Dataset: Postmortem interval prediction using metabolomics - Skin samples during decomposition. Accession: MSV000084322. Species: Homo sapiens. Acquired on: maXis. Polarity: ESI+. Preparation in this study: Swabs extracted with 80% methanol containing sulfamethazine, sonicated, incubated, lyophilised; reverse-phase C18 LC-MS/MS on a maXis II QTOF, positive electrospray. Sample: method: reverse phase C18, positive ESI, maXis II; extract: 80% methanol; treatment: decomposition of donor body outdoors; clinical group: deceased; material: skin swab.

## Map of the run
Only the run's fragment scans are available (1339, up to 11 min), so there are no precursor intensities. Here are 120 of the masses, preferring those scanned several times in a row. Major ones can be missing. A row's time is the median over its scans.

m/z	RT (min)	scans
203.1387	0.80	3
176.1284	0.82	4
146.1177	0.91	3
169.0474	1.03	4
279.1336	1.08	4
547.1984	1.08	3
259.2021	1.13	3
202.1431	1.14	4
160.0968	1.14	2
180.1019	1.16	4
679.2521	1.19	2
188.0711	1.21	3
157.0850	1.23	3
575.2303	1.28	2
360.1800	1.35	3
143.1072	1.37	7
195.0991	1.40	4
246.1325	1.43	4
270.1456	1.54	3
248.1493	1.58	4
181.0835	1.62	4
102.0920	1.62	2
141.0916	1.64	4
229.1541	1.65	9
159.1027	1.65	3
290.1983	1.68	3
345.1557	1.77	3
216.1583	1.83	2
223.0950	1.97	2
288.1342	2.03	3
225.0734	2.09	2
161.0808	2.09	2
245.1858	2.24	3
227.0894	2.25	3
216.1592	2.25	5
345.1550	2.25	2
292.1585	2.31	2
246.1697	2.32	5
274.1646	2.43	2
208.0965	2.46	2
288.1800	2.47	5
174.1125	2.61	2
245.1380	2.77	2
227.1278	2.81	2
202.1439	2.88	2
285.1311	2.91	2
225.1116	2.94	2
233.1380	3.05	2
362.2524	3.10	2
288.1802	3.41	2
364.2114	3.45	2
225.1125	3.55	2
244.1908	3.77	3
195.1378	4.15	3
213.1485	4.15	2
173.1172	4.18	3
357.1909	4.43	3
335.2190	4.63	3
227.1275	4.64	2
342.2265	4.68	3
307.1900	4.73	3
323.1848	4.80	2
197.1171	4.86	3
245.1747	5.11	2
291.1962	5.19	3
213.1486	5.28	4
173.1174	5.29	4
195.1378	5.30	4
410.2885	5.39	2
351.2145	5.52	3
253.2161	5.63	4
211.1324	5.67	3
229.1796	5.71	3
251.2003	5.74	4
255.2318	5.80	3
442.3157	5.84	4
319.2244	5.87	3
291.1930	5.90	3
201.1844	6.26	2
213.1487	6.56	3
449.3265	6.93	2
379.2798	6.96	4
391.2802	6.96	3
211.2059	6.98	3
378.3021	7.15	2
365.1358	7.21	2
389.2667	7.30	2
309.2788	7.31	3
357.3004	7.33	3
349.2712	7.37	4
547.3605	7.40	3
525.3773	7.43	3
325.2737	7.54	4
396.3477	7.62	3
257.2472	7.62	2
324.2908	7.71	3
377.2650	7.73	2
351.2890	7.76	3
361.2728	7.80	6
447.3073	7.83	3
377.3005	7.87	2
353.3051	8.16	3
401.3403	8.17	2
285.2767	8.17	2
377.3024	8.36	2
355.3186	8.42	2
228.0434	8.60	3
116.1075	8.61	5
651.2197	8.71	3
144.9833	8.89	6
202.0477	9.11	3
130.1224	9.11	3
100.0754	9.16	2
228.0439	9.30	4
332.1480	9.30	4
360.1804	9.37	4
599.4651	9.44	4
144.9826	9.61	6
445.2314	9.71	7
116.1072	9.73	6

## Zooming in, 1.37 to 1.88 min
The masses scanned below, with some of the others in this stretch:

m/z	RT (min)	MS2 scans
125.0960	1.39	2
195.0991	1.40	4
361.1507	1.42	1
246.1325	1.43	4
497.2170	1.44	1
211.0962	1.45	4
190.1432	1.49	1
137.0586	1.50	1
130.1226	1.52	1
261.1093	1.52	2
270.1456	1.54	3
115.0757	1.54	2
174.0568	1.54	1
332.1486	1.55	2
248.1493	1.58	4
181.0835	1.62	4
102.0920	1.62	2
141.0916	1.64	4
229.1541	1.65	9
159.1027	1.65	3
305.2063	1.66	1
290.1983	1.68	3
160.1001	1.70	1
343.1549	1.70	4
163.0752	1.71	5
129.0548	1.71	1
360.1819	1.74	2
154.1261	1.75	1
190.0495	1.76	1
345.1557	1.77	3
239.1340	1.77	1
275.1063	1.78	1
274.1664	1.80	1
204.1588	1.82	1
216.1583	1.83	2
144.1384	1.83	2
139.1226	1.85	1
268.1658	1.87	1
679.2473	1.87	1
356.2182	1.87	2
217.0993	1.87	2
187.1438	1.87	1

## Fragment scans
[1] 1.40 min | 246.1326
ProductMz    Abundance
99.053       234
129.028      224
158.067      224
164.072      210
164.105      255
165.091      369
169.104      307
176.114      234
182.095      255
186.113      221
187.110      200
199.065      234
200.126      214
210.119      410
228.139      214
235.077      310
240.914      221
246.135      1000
Losses from the precursor: CH2O2 to 200.126, C2H4O2 to 186.113.

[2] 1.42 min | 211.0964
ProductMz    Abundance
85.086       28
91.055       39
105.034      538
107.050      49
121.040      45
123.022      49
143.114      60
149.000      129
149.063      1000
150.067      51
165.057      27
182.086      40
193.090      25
The ion is C11H15O4+. A better scan would help confirm this. Much of the strong signal is not assigned to this ion.

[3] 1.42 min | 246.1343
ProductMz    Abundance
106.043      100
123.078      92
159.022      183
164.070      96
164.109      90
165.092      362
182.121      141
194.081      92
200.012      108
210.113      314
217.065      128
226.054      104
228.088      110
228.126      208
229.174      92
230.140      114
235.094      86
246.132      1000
Best ion formula, uncertain: C11H20NO5+. A better scan would help confirm this.

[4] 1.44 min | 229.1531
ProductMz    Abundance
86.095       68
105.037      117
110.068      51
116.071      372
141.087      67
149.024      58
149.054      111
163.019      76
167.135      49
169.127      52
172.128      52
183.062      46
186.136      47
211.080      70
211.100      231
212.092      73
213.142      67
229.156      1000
Fragments with one fitting formula: 116.071 C5H10NO2+, 86.095 C5H12N+. Commonly read as 86.095 (leucine or isoleucine immonium), though other structures fit.

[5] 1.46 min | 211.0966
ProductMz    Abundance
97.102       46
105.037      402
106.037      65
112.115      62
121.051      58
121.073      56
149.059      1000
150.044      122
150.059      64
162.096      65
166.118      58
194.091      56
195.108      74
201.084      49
[M+H]+ of C11H14O4, probably 2-(2-Hydroxyethoxy)ethyl benzoate, O=C(OCCOCCO)c1ccccc1. Likely class: Benzene and substituted derivatives. A better scan would help confirm this.
Ranked candidates for C11H14O4 [M+H]+:
- 2-(2-Hydroxyethoxy)ethyl benzoate, O=C(OCCOCCO)c1ccccc1 (77%)
- not listed (23%)
Peak formulas, by exact mass:
- m/z 97.102 C7H13+ loss of C4H2O4
- m/z 121.051 C4H9O4+ loss of C7H6
- m/z 149.059 C9H9O2+ (*CCOC(=O)c1ccccc1)

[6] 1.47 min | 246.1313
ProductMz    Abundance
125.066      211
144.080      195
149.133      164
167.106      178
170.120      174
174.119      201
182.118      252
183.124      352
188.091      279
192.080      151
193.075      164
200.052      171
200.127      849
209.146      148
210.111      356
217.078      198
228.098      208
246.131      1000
Best ion formula, uncertain: C11H20NO5+. A better scan would help confirm this.
Peak formulas, by exact mass:
- m/z 144.080 C10H10N+
- m/z 167.106 C10H15O2+ loss of CH5NO3
- m/z 182.118 C10H16NO2+ loss of CH2O2 + H2O
- m/z 188.091 C8H14NO4+ loss of C3H6O
- m/z 200.127 C10H18NO3+ loss of CH2O2
- m/z 210.111 C11H16NO3+ loss of 2 H2O
- m/z 246.131 precursor

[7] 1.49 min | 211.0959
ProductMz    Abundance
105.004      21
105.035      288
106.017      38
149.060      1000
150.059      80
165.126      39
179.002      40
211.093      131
[M+H]+ of C11H14O4, probably 2-(2-Hydroxyethoxy)ethyl benzoate, O=C(OCCOCCO)c1ccccc1. Likely class: Benzene and substituted derivatives.
Ranked candidates for C11H14O4 [M+H]+:
- 2-(2-Hydroxyethoxy)ethyl benzoate, O=C(OCCOCCO)c1ccccc1 (75%)
- not listed (25%)
Peak formulas, by exact mass:
- m/z 105.035 C7H5O+ benzoyl
- m/z 149.060 C9H9O2+ (*CCOC(=O)c1ccccc1)

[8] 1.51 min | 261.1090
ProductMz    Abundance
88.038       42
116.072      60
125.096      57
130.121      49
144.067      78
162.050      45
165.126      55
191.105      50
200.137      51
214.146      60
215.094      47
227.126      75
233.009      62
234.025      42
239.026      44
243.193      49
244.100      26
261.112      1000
Best ion formula, uncertain: C15H17O4+. A better scan would help confirm this.

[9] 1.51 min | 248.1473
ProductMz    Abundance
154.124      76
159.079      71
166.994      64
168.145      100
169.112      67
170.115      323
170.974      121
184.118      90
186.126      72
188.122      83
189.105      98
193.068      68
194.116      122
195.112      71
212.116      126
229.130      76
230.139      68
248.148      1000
Best ion formula, uncertain: C11H22NO5+. A better scan would help confirm this.

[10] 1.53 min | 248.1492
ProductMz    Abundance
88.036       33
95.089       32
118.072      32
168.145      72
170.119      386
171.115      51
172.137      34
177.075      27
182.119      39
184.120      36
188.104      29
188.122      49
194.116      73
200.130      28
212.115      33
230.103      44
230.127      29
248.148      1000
Best ion formula, uncertain: C11H22NO5+. A better scan would help confirm this.
Peak formulas, by exact mass:
- m/z 170.119 C9H16NO2+ loss of C2H6O3
- m/z 177.075 C7H13O5+ loss of C4H9N
- m/z 182.119 C10H16NO2+
- m/z 194.116 C11H16NO2+ loss of 3 H2O
- m/z 200.130 C10H18NO3+ loss of CH4O2
- m/z 248.148 precursor

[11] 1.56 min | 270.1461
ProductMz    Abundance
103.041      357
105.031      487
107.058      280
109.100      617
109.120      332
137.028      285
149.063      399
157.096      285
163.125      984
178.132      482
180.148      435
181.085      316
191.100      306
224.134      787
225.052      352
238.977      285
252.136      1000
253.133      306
Losses from the precursor: H2O to 252.136.

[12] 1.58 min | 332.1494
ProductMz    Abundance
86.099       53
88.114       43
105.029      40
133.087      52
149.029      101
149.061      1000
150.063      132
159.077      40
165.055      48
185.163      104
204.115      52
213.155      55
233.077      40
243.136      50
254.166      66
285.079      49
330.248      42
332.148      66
Best ion formula, uncertain: C18H22NO5+.
Peak formulas, by exact mass:
- m/z 88.114 C5H14N+
- m/z 149.061 C9H9O2+ loss of C9H13NO3
- m/z 165.055 C9H9O3+ loss of C9H13NO2
- m/z 243.136 C16H19O2+ loss of C2H3NO3
- m/z 332.148 precursor

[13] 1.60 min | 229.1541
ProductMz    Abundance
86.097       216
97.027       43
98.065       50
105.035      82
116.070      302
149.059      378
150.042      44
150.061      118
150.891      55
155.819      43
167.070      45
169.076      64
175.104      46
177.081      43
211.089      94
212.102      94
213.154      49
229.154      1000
Best ion formula, uncertain: C11H21N2O3+. A better scan would help confirm this.

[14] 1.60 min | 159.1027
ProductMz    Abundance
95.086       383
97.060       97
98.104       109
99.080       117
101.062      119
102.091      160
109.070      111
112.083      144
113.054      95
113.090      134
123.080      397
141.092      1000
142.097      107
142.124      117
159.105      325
C8H15O3+; most likely C8H14O3 as [M+H]+. No structure assigned. A better scan would help confirm this.
Peak formulas, by exact mass:
- m/z 95.086 C7H11+ loss of CH2O2 + H2O
- m/z 99.080 C6H11O+ loss of C2H4O2
- m/z 123.080 C8H11O+ loss of 2 H2O
- m/z 141.092 C8H13O2+ loss of H2O

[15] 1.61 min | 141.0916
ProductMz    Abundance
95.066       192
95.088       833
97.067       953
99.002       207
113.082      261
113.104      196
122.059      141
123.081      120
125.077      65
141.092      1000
The ion is C8H13O2+. A better scan would help confirm this.

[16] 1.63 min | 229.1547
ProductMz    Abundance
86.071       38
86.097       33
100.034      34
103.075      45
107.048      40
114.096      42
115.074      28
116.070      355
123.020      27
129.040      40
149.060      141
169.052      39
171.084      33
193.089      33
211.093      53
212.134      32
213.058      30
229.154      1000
C11H21N2O3+; most likely C11H20N2O3 as [M+H]+. No structure assigned. A better scan would help confirm this.
Peak formulas, by exact mass:
- m/z 86.097 C5H12N+ loss of C6H9NO3
- m/z 103.075 C5H11O2+ loss of C6H10N2O
- m/z 107.048 C7H7O+
- m/z 115.074 C6H11O2+ loss of C5H10N2O
- m/z 116.070 C5H10NO2+ loss of C6H11NO
- m/z 229.154 precursor

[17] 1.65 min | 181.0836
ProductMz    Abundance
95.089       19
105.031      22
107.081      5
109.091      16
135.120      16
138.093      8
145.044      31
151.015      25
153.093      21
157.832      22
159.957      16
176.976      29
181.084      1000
Appears at about the same time as scan 14, and together they fit one molecule, C8H14O3, as [M+H]+ there and [M+Na]+ here. Without that clue: Best ion formula, uncertain: C10H13O3+. A better scan would help confirm this.

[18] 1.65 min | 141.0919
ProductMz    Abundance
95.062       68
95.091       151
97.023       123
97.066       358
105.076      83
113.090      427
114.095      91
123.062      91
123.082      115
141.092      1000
The ion is C8H13O2+. A better scan would help confirm this.

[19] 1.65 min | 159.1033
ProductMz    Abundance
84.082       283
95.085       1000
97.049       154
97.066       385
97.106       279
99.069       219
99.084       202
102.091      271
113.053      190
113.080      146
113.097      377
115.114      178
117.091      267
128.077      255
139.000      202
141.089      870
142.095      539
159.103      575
Losses from the precursor: CO2 to 115.114, CH2O2 to 113.097, C2H4O2 to 99.084. Fragments with one fitting formula: 97.066 C6H9O+, 84.082 C5H10N+. Commonly read as 84.082 (lysine or pipecolate immonium), though other structures fit.

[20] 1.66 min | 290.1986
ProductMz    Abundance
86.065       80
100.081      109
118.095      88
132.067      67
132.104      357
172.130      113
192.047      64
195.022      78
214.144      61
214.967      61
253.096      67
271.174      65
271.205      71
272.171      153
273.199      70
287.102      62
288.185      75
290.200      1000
No annotation.

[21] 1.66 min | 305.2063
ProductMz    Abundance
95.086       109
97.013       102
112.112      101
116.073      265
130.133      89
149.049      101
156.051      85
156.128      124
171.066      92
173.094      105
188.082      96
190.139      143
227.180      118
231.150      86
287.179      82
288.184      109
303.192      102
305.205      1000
Fragments with one fitting formula: 130.133 C6H16N3+, 112.112 C7H14N+.

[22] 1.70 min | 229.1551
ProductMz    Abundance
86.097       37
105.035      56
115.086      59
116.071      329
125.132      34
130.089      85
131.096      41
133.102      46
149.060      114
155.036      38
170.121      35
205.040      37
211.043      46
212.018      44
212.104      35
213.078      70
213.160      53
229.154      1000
Best ion formula, uncertain: C11H21N2O3+. A better scan would help confirm this.

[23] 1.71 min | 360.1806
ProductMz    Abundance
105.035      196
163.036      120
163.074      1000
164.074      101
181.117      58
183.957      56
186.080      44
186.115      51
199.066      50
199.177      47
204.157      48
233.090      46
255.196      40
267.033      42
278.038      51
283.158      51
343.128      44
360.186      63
Best ion formula, uncertain: C20H26NO5+.
Peak formulas, by exact mass:
- m/z 163.074 C10H11O2+ loss of C10H15NO3

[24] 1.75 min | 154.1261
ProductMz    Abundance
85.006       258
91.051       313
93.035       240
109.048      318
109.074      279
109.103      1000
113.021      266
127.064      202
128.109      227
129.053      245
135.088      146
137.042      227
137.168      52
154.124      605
Fragments with one fitting formula: 128.109 C7H14NO+.

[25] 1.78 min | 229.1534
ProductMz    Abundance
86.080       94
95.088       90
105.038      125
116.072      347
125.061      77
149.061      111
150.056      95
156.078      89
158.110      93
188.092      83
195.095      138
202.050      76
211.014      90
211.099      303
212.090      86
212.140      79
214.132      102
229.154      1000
Best ion formula, uncertain: C11H21N2O3+. A better scan would help confirm this.

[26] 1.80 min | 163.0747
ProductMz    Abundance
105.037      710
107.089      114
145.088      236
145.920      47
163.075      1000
Best ion formula, uncertain: C10H11O2+. A better scan would help confirm this.

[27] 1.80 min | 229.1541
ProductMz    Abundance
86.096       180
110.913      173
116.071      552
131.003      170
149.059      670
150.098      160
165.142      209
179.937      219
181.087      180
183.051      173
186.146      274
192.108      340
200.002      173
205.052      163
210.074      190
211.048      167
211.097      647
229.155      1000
Best ion formula, uncertain: C11H21N2O3+. A better scan would help confirm this. Much of the strong signal is not assigned to this ion.

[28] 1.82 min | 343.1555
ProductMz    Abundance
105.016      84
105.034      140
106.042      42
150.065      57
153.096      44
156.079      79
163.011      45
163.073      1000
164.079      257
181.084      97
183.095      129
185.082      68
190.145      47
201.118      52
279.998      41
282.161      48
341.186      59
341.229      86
Best ion formula, uncertain: C20H23O5+. Much of the strong signal is not assigned to this ion.

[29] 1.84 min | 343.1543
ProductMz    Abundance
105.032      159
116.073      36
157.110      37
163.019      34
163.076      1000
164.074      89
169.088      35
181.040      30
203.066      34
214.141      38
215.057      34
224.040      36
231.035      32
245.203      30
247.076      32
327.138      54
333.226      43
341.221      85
[M+H]+ of C20H22O5; best candidate, uncertain: Di(propylene glycol) dibenzoate, CC(COCC(C)OC(=O)c1ccccc1)OC(=O)c1ccccc1.
Ranked candidates for C20H22O5 [M+H]+:
- Di(propylene glycol) dibenzoate, CC(COCC(C)OC(=O)c1ccccc1)OC(=O)c1ccccc1 (63%)
- 2-(2-benzoyloxypropoxy)propyl benzoate, CC(COC(=O)c1ccccc1)OCC(C)OC(=O)c1ccccc1 (7%)
- 3-(3-benzoyloxypropoxy)propyl benzoate, O=C(OCCCOCCCOC(=O)c1ccccc1)c1ccccc1 (7%)
- not listed (23%)
Peak formulas, by exact mass:
- m/z 105.032 C7H5O+
- m/z 163.076 C10H11O2+ loss of C10H12O3

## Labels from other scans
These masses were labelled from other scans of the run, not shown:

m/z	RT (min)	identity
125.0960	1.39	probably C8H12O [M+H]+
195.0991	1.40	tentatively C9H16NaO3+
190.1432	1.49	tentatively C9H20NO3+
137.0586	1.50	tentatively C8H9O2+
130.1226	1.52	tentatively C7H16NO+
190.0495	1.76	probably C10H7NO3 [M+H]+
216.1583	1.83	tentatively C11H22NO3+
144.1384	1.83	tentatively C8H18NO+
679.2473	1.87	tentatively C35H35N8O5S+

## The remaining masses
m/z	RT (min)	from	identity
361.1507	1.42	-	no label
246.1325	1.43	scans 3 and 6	tentatively C11H20NO5+
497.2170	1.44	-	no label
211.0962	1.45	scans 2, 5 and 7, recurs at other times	likely 2-(2-Hydroxyethoxy)ethyl benzoate, C11H14O4 [M+H]+, usually a lab contaminant (perhaps background, or a peak's tail)
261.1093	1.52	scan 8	tentatively C15H17O4+
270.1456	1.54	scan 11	no label
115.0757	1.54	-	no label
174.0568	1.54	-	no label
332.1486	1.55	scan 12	tentatively C18H22NO5+
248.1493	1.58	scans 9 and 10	tentatively C11H22NO5+
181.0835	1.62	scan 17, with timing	tentatively C10H13O3+, though it may just be [M+Na]+ of the molecule that gives 159.1027 (C8H14O3)
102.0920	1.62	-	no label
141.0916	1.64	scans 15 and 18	probably C8H13O2+
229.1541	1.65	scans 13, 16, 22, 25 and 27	probably C11H20N2O3 [M+H]+
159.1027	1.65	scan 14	probably C8H14O3 [M+H]+
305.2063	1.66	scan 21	no label
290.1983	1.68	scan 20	no label
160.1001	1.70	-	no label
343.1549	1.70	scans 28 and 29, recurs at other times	tentatively Di(propylene glycol) dibenzoate, C20H22O5 [M+H]+, usually a lab contaminant (perhaps background, or a peak's tail)
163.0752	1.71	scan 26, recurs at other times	tentatively C10H11O2+ (perhaps background, or a peak's tail)
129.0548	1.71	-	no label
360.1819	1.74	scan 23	tentatively C20H26NO5+
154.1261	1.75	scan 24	no label
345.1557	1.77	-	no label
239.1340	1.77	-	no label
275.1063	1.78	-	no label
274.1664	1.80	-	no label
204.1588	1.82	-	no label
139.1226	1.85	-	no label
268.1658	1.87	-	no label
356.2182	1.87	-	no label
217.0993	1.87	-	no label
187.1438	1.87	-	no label